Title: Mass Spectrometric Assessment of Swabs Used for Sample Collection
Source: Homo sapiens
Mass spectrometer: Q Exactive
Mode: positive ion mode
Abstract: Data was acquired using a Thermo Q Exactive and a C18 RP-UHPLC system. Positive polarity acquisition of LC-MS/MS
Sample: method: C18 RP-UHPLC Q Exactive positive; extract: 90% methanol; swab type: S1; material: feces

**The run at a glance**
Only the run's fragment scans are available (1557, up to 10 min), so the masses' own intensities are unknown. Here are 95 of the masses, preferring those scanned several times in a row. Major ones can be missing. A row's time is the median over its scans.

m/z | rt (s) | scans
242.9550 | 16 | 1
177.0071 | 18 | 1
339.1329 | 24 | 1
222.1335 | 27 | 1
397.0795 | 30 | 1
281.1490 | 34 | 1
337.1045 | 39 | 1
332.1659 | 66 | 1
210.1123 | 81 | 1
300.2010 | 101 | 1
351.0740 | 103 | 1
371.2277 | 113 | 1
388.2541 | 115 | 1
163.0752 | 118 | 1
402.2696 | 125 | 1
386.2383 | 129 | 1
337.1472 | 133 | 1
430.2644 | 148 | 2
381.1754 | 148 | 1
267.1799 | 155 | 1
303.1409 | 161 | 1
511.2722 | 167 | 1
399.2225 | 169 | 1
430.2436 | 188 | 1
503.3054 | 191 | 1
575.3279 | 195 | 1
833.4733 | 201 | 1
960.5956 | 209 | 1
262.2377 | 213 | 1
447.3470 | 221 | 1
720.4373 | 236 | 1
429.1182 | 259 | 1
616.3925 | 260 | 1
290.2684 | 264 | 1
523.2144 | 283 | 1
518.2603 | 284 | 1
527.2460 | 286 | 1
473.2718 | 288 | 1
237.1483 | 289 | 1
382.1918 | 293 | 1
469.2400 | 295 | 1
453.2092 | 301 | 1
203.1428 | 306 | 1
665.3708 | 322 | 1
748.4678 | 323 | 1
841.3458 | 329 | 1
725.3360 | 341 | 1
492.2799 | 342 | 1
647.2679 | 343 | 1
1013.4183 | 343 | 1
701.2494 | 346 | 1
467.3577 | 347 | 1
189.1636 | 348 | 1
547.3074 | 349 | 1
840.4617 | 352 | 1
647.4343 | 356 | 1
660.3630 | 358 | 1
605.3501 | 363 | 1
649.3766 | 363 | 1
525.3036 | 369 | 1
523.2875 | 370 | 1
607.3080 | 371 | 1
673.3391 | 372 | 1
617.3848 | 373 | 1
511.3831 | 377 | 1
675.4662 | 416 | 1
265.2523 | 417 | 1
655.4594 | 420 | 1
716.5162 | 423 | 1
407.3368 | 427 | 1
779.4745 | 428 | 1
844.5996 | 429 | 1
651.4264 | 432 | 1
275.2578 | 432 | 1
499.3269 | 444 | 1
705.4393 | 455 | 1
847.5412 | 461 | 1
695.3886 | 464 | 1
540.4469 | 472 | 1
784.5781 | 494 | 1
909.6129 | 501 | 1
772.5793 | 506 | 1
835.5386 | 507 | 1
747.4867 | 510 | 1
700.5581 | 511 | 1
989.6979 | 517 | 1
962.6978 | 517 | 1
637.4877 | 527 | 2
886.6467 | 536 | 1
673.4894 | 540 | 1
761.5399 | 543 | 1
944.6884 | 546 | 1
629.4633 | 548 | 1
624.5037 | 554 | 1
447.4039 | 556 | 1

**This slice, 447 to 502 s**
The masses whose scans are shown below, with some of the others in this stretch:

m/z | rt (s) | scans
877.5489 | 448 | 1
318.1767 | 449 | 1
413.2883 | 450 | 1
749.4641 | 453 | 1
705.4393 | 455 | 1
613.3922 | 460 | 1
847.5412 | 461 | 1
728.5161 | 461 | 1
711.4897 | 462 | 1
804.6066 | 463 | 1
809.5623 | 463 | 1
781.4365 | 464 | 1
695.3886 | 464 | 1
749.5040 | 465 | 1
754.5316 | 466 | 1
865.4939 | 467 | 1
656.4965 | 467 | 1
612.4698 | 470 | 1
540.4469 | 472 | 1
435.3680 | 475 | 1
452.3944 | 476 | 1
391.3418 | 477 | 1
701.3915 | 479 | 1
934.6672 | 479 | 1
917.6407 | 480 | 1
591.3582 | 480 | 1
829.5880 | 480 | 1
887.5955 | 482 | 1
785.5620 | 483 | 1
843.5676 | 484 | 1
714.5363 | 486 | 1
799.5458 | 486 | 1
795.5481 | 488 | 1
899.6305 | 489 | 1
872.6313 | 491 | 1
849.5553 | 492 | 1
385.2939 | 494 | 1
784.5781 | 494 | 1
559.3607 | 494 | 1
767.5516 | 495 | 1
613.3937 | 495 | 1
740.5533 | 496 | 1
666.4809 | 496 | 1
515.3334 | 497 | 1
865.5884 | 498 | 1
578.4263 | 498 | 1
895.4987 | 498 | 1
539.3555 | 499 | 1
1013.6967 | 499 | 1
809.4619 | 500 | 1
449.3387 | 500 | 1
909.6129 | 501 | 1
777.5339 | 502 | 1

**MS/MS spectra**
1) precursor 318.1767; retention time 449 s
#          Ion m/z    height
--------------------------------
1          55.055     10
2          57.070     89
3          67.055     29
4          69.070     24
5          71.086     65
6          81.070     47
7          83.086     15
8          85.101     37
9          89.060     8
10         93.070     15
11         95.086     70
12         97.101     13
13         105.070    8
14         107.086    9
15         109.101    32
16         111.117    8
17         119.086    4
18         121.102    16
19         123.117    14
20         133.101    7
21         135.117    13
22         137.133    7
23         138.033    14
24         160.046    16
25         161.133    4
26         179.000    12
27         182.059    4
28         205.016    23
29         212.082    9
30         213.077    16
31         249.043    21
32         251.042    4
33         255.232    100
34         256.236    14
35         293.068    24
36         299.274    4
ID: Small ions: 111.117 C8H15+, 109.101 C8H13+, 107.086 C8H11+, 105.070 C8H9+, 97.101 C7H13+, 95.086 C7H11+, 93.070 C7H9+, 89.060 C4H9O2+, 85.101 C6H13+, 83.086 C6H11+, 81.070 C6H9+, 71.086 C5H11+, 69.070 C5H9+, 67.055 C5H7+, 57.070 C4H9+, 55.055 C4H7+. No formula scored well. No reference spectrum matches.

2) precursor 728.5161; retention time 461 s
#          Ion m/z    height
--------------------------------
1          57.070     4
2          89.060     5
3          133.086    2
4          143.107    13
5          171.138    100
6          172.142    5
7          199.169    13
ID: C36H74NO13+; most likely C36H70O13 as [M+NH4]+. No structure assigned.
Candidates for C36H70O13 [M+NH4]+, with the chance of each:
- CCCCCCCC(=O)OCCOCCOCCOCCOCCOCCOCCOCCOCCOCCOC(=O)CCCCCCC, p=0.45
- CCCCCCCC(=O)OCCOCCOCCOCCOCCOCCOCCOCCOCCOCCOC(=O)C(CC)CCCC, p=0.15
- CCCCC(CC)C(=O)OCCOCCOCCOCCOCCOCCOCCOCCOCCOCCOC(=O)C(CC)CCCC, p=0.04
- none of these, p=0.36
Peak formulas, by exact mass:
- 57.070: C4H9+
- 89.060: C4H9O2+
- 143.107: C8H15O2+
- 171.138: C10H19O2+
- 199.169: C12H23O2+

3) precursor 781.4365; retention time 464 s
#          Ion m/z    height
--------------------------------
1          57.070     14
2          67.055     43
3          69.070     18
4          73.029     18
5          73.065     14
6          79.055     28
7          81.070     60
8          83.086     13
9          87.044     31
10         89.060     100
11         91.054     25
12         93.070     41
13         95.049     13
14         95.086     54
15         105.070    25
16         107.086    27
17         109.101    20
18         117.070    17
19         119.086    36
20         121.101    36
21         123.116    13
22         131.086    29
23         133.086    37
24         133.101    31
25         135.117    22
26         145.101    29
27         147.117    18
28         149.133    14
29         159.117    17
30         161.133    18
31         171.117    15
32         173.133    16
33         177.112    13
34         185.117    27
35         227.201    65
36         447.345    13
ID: Ion C41H65O14+; neutral C41H64O14, RDBE 10; structure open.
Peak formulas, by exact mass:
- 57.070: C4H9+
- 67.055: C5H7+
- 69.070: C5H9+
- 73.029: C3H5O2+
- 73.065: C4H9O+
- 79.055: C6H7+
- 81.070: C6H9+
- 83.086: C6H11+
- 87.044: C4H7O2+
- 89.060: C4H9O2+
- 91.054: C7H7+
- 93.070: C7H9+
- 95.049: C6H7O+
- 95.086: C7H11+
- 105.070: C8H9+
- 107.086: C8H11+
- 109.101: C8H13+
- 117.070: C9H9+
- 119.086: C9H11+
- 121.101: C9H13+
- 123.116: C9H15+
- 131.086: C10H11+
- 135.117: C10H15+
- 145.101: C11H13+
- 147.117: C11H15+
- 149.133: C11H17+
- 159.117: C12H15+
- 161.133: C12H17+
- 171.117: C13H15+
- 173.133: C13H17+
- 185.117: C10H17O3+
- 227.201: C14H27O2+

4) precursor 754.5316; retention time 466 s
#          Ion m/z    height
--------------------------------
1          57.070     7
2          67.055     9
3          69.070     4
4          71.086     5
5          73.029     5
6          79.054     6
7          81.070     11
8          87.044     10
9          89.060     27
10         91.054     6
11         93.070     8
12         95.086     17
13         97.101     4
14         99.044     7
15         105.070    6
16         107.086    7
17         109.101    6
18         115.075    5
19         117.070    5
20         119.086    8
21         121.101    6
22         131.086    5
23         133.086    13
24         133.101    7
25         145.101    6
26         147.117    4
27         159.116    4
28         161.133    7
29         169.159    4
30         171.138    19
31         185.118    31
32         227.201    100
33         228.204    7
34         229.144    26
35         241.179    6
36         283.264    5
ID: C38H76NO13+; most likely C38H72O13 as [M+NH4]+. No structure assigned.
Candidates for C38H72O13 [M+NH4]+, with the chance of each:
- CCCCCCCCCCCC(=O)OCCOCCOCCOCCOCCOCCOCCOCCOC(=O)CCCCCCCCC(=O)O (in silico), p=0.18
- none of these, p=0.82
Peak formulas, by exact mass:
- 57.070: C4H9+
- 67.055: C5H7+
- 69.070: C5H9+
- 71.086: C5H11+
- 73.029: C3H5O2+
- 79.054: C6H7+
- 81.070: C6H9+
- 87.044: C4H7O2+
- 89.060: C4H9O2+
- 91.054: C7H7+
- 93.070: C7H9+
- 95.086: C7H11+
- 97.101: C7H13+
- 99.044: C5H7O2+
- 105.070: C8H9+
- 107.086: C8H11+
- 109.101: C8H13+
- 115.075: C6H11O2+
- 117.070: C9H9+
- 119.086: C9H11+
- 121.101: C9H13+
- 131.086: C10H11+
- 145.101: C11H13+
- 147.117: C11H15+
- 159.116: C12H15+
- 161.133: C12H17+
- 169.159: C11H21O+
- 171.138: C10H19O2+
- 185.118: C10H17O3+
- 227.201: C14H27O2+
- 229.144: C12H21O4+
- 283.264: C18H35O2+

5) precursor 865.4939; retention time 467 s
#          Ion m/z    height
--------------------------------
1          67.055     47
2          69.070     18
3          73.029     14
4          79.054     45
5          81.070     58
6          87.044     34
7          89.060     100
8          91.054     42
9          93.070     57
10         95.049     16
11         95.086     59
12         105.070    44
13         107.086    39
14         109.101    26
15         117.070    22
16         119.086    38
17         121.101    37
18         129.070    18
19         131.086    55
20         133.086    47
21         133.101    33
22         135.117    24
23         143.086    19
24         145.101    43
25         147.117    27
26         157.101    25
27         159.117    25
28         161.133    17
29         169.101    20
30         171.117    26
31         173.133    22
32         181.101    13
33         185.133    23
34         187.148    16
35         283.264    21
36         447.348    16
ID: Small ions: 173.133 C13H17+, 171.117 C13H15+, 169.101 C13H13+, 161.133 C12H17+, 159.117 C12H15+, 157.101 C12H13+, 147.117 C11H15+, 145.101 C11H13+, 143.086 C11H11+, 135.117 C10H15+, 131.086 C10H11+, 129.070 C10H9+, 121.101 C9H13+, 119.086 C9H11+, 117.070 C9H9+, 109.101 C8H13+, 107.086 C8H11+, 105.070 C8H9+, 95.086 C7H11+, 95.049 C6H7O+, 93.070 C7H9+, 91.054 C7H7+, 89.060 C4H9O2+, 87.044 C4H7O2+, 81.070 C6H9+, 79.054 C6H7+, 73.029 C3H5O2+, 69.070 C5H9+, 67.055 C5H7+. Possible markers: 91.054 (benzyl or tropylium), 89.060 (polyethylene glycol unit). No formula scored well. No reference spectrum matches.

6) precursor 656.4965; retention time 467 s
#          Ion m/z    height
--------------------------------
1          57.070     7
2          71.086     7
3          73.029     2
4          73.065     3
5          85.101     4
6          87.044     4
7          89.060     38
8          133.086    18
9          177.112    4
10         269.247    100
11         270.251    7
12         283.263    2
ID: C33H70NO11+; most likely C33H66O11 as [M+NH4]+. No structure assigned.
Candidates for C33H66O11 [M+NH4]+, with the chance of each:
- CCCCCCCCCCCCCCC(=O)OCCOCCOCCOCCOCCOCCOCCOCCOCCO (in silico), p=0.16
- CC(C)CCCCCCCCCCCC(=O)OCCOCCOCCOCCOCCOCCOCCOCCOCCO (in silico), p=0.03
- none of these, p=0.81
Peak formulas, by exact mass:
- 57.070: C4H9+
- 71.086: C5H11+
- 85.101: C6H13+
- 89.060: C4H9O2+
- 269.247: C17H33O2+

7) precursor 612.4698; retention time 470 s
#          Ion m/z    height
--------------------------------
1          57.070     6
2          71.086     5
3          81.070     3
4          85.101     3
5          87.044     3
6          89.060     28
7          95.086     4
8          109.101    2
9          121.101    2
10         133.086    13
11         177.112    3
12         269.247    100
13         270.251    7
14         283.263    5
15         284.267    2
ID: C31H66NO10+; most likely C31H62O10 as [M+NH4]+. No structure assigned. Class: Fatty Acyls.
Candidates for C31H62O10 [M+NH4]+, with the chance of each:
- CCCCCCCCCCCCCCC(=O)OCCOCCOCCOCCOCCOCCOCCOCCO (in silico), p=0.17
- CC(C)CCCCCCCCCCCC(=O)OCCOCCOCCOCCOCCOCCOCCOCCO (in silico), p=0.03
- none of these, p=0.80
Peak formulas, by exact mass:
- 57.070: C4H9+
- 71.086: C5H11+
- 89.060: C4H9O2+
- 95.086: C7H11+
- 269.247: C17H33O2+
- 283.263: C18H35O2+

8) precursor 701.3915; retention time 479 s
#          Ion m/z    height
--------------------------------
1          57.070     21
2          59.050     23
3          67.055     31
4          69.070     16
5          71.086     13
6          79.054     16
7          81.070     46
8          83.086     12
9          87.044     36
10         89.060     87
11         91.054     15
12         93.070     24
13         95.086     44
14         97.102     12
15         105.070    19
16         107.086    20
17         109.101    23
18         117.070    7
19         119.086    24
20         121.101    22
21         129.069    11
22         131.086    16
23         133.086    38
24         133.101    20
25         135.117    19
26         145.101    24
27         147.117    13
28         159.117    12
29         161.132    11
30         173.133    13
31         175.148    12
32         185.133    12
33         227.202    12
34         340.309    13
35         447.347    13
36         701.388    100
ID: Small ions: 173.133 C13H17+, 161.132 C12H17+, 159.117 C12H15+, 147.117 C11H15+, 145.101 C11H13+, 135.117 C10H15+, 131.086 C10H11+, 129.069 C10H9+, 121.101 C9H13+, 119.086 C9H11+, 117.070 C9H9+, 109.101 C8H13+, 107.086 C8H11+, 105.070 C8H9+, 97.102 C7H13+, 95.086 C7H11+, 93.070 C7H9+, 91.054 C7H7+, 89.060 C4H9O2+, 87.044 C4H7O2+, 83.086 C6H11+, 81.070 C6H9+, 79.054 C6H7+, 71.086 C5H11+, 69.070 C5H9+, 67.055 C5H7+, 59.050 C3H7O+, 57.070 C4H9+. Possible markers: 91.054 (benzyl or tropylium), 89.060 (polyethylene glycol unit). Formula candidates: C36H61O11S+, score 0.47. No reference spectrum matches.

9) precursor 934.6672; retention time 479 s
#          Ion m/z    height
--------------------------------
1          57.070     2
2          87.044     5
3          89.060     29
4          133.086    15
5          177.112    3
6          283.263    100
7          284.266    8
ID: [M+NH4]+ of C46H92O17; probably CCCCCCCCCCCCCCCC(=O)OCCOCCOCCOCCOCCOCCOCCOCCOCCOCCOCCOCCOCCOCCOCCO or a near isomer. Class: Fatty Acyls.
Peak formulas, by exact mass:
- 87.044: C4H7O2+
- 89.060: C4H9O2+
- 283.263: C18H35O2+

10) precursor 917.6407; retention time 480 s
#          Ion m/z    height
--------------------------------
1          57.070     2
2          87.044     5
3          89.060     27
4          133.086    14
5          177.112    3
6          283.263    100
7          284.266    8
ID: Comes out with scan 9, and together they fit one molecule, C46H92O17, as [M+NH4]+ there and [M+H]+ here. So this ion is probably C46H93O17+.
Peak formulas, by exact mass:
- 87.044: C4H7O2+
- 89.060: C4H9O2+
- 283.263: C18H35O2+

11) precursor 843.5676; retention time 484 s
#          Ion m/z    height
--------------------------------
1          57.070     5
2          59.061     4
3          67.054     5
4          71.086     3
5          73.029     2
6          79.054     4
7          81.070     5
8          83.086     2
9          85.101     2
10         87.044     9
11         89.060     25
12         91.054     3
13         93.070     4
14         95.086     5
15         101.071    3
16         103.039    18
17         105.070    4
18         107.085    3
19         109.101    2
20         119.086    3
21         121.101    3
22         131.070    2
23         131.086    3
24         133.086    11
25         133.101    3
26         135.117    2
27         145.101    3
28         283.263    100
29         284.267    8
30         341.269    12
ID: The ion is C42H83O16+. Another ion of the same compound would help confirm this.
Peak formulas, by exact mass:
- 57.070: C4H9+
- 67.054: C5H7+
- 81.070: C6H9+
- 87.044: C4H7O2+
- 89.060: C4H9O2+
- 95.086: C7H11+
- 103.039: C4H7O3+
- 283.263: C18H35O2+
- 341.269: C20H37O4+

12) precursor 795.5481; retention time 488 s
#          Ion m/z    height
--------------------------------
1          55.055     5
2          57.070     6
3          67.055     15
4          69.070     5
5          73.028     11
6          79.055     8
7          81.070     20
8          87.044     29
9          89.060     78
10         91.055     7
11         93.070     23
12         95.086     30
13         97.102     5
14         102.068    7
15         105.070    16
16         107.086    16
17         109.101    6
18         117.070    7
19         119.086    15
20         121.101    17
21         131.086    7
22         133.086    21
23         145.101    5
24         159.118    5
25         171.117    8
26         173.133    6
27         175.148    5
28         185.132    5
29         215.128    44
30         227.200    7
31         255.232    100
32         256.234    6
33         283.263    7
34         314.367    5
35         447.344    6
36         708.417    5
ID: Small ions: 173.133 C13H17+, 171.117 C13H15+, 131.086 C10H11+, 121.101 C9H13+, 119.086 C9H11+, 117.070 C9H9+, 109.101 C8H13+, 107.086 C8H11+, 105.070 C8H9+, 95.086 C7H11+, 93.070 C7H9+, 91.055 C7H7+, 89.060 C4H9O2+, 87.044 C4H7O2+, 81.070 C6H9+, 79.055 C6H7+, 73.028 C3H5O2+, 69.070 C5H9+, 67.055 C5H7+, 57.070 C4H9+. Possible markers: 89.060 (polyethylene glycol unit). No formula scored well. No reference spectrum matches.

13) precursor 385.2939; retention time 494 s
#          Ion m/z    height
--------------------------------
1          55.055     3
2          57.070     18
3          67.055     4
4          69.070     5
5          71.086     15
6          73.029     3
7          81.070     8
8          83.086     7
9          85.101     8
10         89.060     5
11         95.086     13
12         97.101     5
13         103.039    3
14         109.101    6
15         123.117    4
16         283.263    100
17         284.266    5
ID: Ion formula probably C22H41O5+. The call may need more than this one scan.
Candidates, with the chance of each:
- Span 40, CCCCCCCCCCCCCCCC(=O)OCC(O)C1OCC(O)C1O as [M+H-H2O]+, p=0.29
- CCCCCCCCCCCCCCCC(=O)OC1COC2C(O)COC12 as [M+H]+, p=0.08
- none of these, p=0.63
Peak formulas, by exact mass:
- 57.070: C4H9+
- 67.055: C5H7+
- 69.070: C5H9+
- 71.086: C5H11+
- 81.070: C6H9+
- 83.086: C6H11+
- 85.101: C6H13+
- 95.086: C7H11+
- 97.101: C7H13+
- 109.101: C8H13+
- 283.263: C18H35O2+ (C4H6O3 lost)

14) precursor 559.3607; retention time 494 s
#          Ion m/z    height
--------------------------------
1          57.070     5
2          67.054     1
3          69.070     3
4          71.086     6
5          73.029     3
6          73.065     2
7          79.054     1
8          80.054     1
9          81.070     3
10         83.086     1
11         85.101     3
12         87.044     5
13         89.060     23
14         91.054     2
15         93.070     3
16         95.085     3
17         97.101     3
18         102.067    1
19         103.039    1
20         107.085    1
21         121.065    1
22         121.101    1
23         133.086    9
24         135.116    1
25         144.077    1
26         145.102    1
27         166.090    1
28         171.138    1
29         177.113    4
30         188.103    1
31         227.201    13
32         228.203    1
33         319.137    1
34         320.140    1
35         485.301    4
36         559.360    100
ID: Small ions: 135.116 C10H15+, 97.101 C7H13+, 95.085 C7H11+, 93.070 C7H9+, 91.054 C7H7+, 89.060 C4H9O2+, 87.044 C4H7O2+, 85.101 C6H13+, 83.086 C6H11+, 81.070 C6H9+, 73.065 C4H9O+, 73.029 C3H5O2+, 71.086 C5H11+, 69.070 C5H9+, 57.070 C4H9+. Possible markers: 89.060 (polyethylene glycol unit). Formula candidates: C33H51O7+, score 0.14; C31H52NaO7+, score 0.09. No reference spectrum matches.

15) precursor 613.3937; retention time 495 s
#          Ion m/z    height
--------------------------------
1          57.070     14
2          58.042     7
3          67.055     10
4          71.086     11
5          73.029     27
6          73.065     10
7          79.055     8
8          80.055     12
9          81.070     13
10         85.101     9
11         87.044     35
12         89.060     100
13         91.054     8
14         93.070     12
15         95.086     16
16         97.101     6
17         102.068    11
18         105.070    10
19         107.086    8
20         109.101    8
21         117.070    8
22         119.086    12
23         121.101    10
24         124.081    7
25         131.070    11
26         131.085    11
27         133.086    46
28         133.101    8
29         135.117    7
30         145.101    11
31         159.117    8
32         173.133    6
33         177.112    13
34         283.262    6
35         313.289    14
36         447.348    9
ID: Ion formula probably C33H57O10+.
Peak formulas, by exact mass:
- 57.070: C4H9+
- 67.055: C5H7+
- 71.086: C5H11+
- 73.029: C3H5O2+
- 73.065: C4H9O+
- 79.055: C6H7+
- 81.070: C6H9+
- 85.101: C6H13+
- 87.044: C4H7O2+
- 89.060: C4H9O2+
- 91.054: C7H7+
- 93.070: C7H9+
- 95.086: C7H11+
- 97.101: C7H13+
- 105.070: C8H9+
- 107.086: C8H11+
- 109.101: C8H13+
- 117.070: C9H9+
- 119.086: C9H11+
- 121.101: C9H13+
- 131.070: C6H11O3+
- 131.085: C10H11+
- 135.117: C10H15+
- 145.101: C11H13+
- 159.117: C12H15+
- 173.133: C13H17+
- 313.289: C23H37+
- 447.348: C28H47O4+ (C5H10O6 lost)

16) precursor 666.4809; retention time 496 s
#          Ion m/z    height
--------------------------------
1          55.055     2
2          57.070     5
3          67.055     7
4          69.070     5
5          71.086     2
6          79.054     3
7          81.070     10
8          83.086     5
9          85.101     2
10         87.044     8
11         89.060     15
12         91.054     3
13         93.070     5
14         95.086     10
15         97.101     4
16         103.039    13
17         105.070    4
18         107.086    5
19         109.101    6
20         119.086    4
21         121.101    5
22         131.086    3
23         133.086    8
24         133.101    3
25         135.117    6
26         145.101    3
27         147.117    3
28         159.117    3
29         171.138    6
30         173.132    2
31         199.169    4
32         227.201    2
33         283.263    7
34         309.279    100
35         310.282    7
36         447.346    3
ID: C34H68NO11+; most likely C34H64O11 as [M+NH4]+. No structure assigned.
Candidates for C34H64O11 [M+NH4]+, with the chance of each:
- CCCCCCCCC=CCCCCCCCC(=O)OCCOCCOCCOCCOCCOCCOCCOCC(=O)O (in silico), p=0.10
- CCCCCCCCC=CCCCCCCCC(=O)OCCOCCOCC(OCCO)C1OCC(OCCO)C1OCCO, p=0.05
- CCCCCCCCC=CCCCCCCCC(=O)OCCOCC(OCCO)C1OCC(OCCOCCO)C1OCCO, p=0.05
- none of these, p=0.80
Peak formulas, by exact mass:
- 57.070: C4H9+
- 67.055: C5H7+
- 69.070: C5H9+
- 81.070: C6H9+
- 83.086: C6H11+
- 87.044: C4H7O2+
- 89.060: C4H9O2+
- 93.070: C7H9+
- 95.086: C7H11+
- 103.039: C4H7O3+
- 107.086: C8H11+
- 109.101: C8H13+
- 119.086: C9H11+
- 121.101: C9H13+
- 135.117: C10H15+
- 171.138: C10H19O2+
- 199.169: C12H23O2+
- 283.263: C18H35O2+
- 309.279: C20H37O2+

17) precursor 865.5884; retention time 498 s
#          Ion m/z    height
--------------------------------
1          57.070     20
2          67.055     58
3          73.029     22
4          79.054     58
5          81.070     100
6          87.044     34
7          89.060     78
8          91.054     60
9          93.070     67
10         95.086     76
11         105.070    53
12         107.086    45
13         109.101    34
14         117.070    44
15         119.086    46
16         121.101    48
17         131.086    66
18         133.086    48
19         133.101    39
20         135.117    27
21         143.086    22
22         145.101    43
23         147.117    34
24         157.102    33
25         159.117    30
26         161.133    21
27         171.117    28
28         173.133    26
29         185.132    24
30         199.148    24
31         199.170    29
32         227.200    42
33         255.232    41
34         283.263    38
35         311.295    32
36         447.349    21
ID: C43H86NaO15+; most likely C43H86O15 as [M+Na]+. No structure assigned. Another ion of the same compound would help confirm this.
Peak formulas, by exact mass:
- 57.070: C4H9+
- 67.055: C5H7+
- 73.029: C3H5O2+
- 79.054: C6H7+
- 81.070: C6H9+
- 87.044: C4H7O2+
- 89.060: C4H9O2+
- 91.054: C7H7+
- 93.070: C7H9+
- 95.086: C7H11+
- 105.070: C8H9+
- 107.086: C8H11+
- 109.101: C8H13+
- 117.070: C9H9+
- 119.086: C9H11+
- 121.101: C9H13+
- 131.086: C10H11+
- 135.117: C10H15+
- 143.086: C11H11+
- 145.101: C11H13+
- 147.117: C11H15+
- 157.102: C12H13+
- 159.117: C12H15+
- 161.133: C12H17+
- 171.117: C13H15+
- 173.133: C13H17+
- 185.132: C14H17+
- 199.148: C15H19+
- 199.170: C12H23O2+
- 227.200: C14H27O2+
- 255.232: C16H31O2+
- 283.263: C18H35O2+
- 311.295: C20H39O2+
- 447.349: C28H47O4+

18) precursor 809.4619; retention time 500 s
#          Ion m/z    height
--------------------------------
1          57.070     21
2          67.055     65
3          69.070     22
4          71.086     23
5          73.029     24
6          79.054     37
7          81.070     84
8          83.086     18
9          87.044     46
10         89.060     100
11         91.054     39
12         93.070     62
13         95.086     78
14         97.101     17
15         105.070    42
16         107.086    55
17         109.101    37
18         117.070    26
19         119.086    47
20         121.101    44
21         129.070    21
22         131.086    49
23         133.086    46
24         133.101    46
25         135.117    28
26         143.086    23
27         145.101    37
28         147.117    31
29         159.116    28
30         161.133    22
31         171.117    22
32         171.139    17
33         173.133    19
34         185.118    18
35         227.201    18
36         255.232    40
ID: Small ions: 173.133 C13H17+, 171.139 C10H19O2+, 171.117 C13H15+, 161.133 C12H17+, 159.116 C12H15+, 147.117 C11H15+, 145.101 C11H13+, 143.086 C11H11+, 135.117 C10H15+, 131.086 C10H11+, 129.070 C10H9+, 121.101 C9H13+, 119.086 C9H11+, 117.070 C9H9+, 109.101 C8H13+, 107.086 C8H11+, 105.070 C8H9+, 97.101 C7H13+, 95.086 C7H11+, 93.070 C7H9+, 91.054 C7H7+, 89.060 C4H9O2+, 87.044 C4H7O2+, 83.086 C6H11+, 81.070 C6H9+, 79.054 C6H7+, 73.029 C3H5O2+, 71.086 C5H11+, 69.070 C5H9+, 67.055 C5H7+, 57.070 C4H9+. Possible markers: 91.054 (benzyl or tropylium), 89.060 (polyethylene glycol unit). No formula scored well. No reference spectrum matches.

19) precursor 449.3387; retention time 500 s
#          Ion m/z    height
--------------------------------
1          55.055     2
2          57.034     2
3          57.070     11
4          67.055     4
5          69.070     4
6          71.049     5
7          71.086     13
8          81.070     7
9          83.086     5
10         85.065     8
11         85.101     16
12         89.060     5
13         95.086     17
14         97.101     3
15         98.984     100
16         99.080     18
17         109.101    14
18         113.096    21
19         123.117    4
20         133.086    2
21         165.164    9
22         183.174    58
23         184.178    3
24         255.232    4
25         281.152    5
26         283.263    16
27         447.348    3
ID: The ion is C29H46NaO2+. Another ion of the same compound would help confirm this.
Peak formulas, by exact mass:
- 57.070: C4H9+
- 67.055: C5H7+
- 69.070: C5H9+
- 71.049: C4H7O+
- 71.086: C5H11+
- 81.070: C6H9+
- 83.086: C6H11+
- 85.065: C5H9O+
- 85.101: C6H13+
- 95.086: C7H11+
- 99.080: C6H11O+
- 109.101: C8H13+
- 113.096: C7H13O+
- 123.117: C9H15+
- 165.164: C12H21+
- 183.174: C12H23O+
- 255.232: C16H31O2+ (C13H15Na lost)
- 281.152: C17H22NaO2+ (C12H24 lost)
- 283.263: C18H35O2+ (C11H11Na lost)

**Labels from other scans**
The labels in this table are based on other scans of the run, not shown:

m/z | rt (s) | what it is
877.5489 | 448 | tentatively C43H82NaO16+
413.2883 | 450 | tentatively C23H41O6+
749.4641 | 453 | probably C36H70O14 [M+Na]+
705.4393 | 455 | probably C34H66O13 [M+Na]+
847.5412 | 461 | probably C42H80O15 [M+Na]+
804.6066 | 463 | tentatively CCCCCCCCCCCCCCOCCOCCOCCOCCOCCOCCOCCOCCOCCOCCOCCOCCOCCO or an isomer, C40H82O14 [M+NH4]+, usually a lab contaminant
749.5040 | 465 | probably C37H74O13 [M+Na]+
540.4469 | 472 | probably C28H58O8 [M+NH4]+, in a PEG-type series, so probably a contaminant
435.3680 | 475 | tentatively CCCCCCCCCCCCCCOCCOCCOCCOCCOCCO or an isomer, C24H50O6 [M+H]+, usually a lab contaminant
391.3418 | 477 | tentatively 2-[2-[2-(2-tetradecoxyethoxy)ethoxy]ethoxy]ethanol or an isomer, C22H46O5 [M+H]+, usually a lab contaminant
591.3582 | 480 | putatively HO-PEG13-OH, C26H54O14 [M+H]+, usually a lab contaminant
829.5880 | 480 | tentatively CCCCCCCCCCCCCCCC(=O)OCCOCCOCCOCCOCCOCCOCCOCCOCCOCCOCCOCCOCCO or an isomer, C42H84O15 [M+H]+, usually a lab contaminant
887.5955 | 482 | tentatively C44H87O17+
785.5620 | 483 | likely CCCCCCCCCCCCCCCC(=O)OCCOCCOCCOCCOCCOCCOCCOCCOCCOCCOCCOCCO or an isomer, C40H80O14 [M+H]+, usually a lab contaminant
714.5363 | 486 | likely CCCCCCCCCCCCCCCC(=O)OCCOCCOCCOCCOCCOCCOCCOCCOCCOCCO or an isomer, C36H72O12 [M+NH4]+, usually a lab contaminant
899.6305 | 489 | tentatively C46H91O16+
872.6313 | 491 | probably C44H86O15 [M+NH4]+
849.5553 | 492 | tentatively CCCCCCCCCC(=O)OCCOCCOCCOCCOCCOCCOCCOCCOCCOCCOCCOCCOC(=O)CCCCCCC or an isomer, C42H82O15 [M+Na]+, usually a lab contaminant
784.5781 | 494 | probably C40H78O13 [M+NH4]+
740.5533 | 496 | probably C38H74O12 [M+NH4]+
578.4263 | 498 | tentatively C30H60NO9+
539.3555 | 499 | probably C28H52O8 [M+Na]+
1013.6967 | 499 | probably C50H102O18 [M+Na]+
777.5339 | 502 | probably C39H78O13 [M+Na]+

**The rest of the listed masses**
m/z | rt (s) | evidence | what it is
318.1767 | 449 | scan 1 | unassigned
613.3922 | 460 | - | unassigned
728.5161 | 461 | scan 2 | probably C36H70O13 [M+NH4]+
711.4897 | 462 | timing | probably [M+H]+ of the molecule that gives 728.5161 (C36H70O13)
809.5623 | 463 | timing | probably [M+Na]+ of the molecule that gives 804.6066 (C40H82O14), usually a lab contaminant
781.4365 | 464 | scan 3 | C41H65O14+
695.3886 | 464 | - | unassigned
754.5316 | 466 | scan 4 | probably C38H72O13 [M+NH4]+
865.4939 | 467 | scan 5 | unassigned
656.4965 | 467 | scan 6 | probably C33H66O11 [M+NH4]+
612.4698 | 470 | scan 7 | probably C31H62O10 [M+NH4]+
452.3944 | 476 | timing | probably [M+NH4]+ of the molecule that gives 435.3680 (tentatively CCCCCCCCCCCCCCOCCOCCOCCOCCOCCO or an isomer), usually a lab contaminant
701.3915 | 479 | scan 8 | unassigned
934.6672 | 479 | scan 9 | likely CCCCCCCCCCCCCCCC(=O)OCCOCCOCCOCCOCCOCCOCCOCCOCCOCCOCCOCCOCCOCCOCCO or an isomer, C46H92O17 [M+NH4]+, usually a lab contaminant
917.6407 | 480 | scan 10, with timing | probably [M+H]+ of the molecule that gives 934.6672 (C46H92O17), usually a lab contaminant
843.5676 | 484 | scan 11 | probably C42H83O16+
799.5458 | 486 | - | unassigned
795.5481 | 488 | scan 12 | unassigned
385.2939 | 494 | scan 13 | tentatively C22H41O5+
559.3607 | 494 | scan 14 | unassigned
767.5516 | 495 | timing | probably [M+H]+ of the molecule that gives 784.5781 (C40H78O13)
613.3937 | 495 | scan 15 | tentatively C33H57O10+
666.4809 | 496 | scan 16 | probably C34H64O11 [M+NH4]+
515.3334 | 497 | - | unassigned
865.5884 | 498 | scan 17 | probably C43H86O15 [M+Na]+
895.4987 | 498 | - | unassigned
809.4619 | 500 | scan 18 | unassigned
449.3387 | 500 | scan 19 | probably C29H46NaO2+
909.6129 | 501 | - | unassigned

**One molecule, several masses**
- At 461 s, 2 masses probably come from one molecule, C36H70O13: 728.5161 [M+NH4]+ and 711.4897 [M+H]+.
- At 463 s, 2 masses probably come from one molecule, tentatively CCCCCCCCCCCCCCOCCOCCOCCOCCOCCOCCOCCOCCOCCOCCOCCOCCOCCO or an isomer (C40H82O14), usually a lab contaminant: 804.6066 [M+NH4]+ and 809.5623 [M+Na]+.
- At 475 s, 2 masses probably come from one molecule, tentatively CCCCCCCCCCCCCCOCCOCCOCCOCCOCCO or an isomer (C24H50O6), usually a lab contaminant: 435.3680 [M+H]+ and 452.3944 [M+NH4]+.
- At 479 s, 2 masses probably come from one molecule, likely CCCCCCCCCCCCCCCC(=O)OCCOCCOCCOCCOCCOCCOCCOCCOCCOCCOCCOCCOCCOCCOCCO or an isomer (C46H92O17), usually a lab contaminant: 934.6672 [M+NH4]+ and 917.6407 [M+H]+.
- At 494 s, 2 masses probably come from one molecule, C40H78O13: 784.5781 [M+NH4]+ and 767.5516 [M+H]+.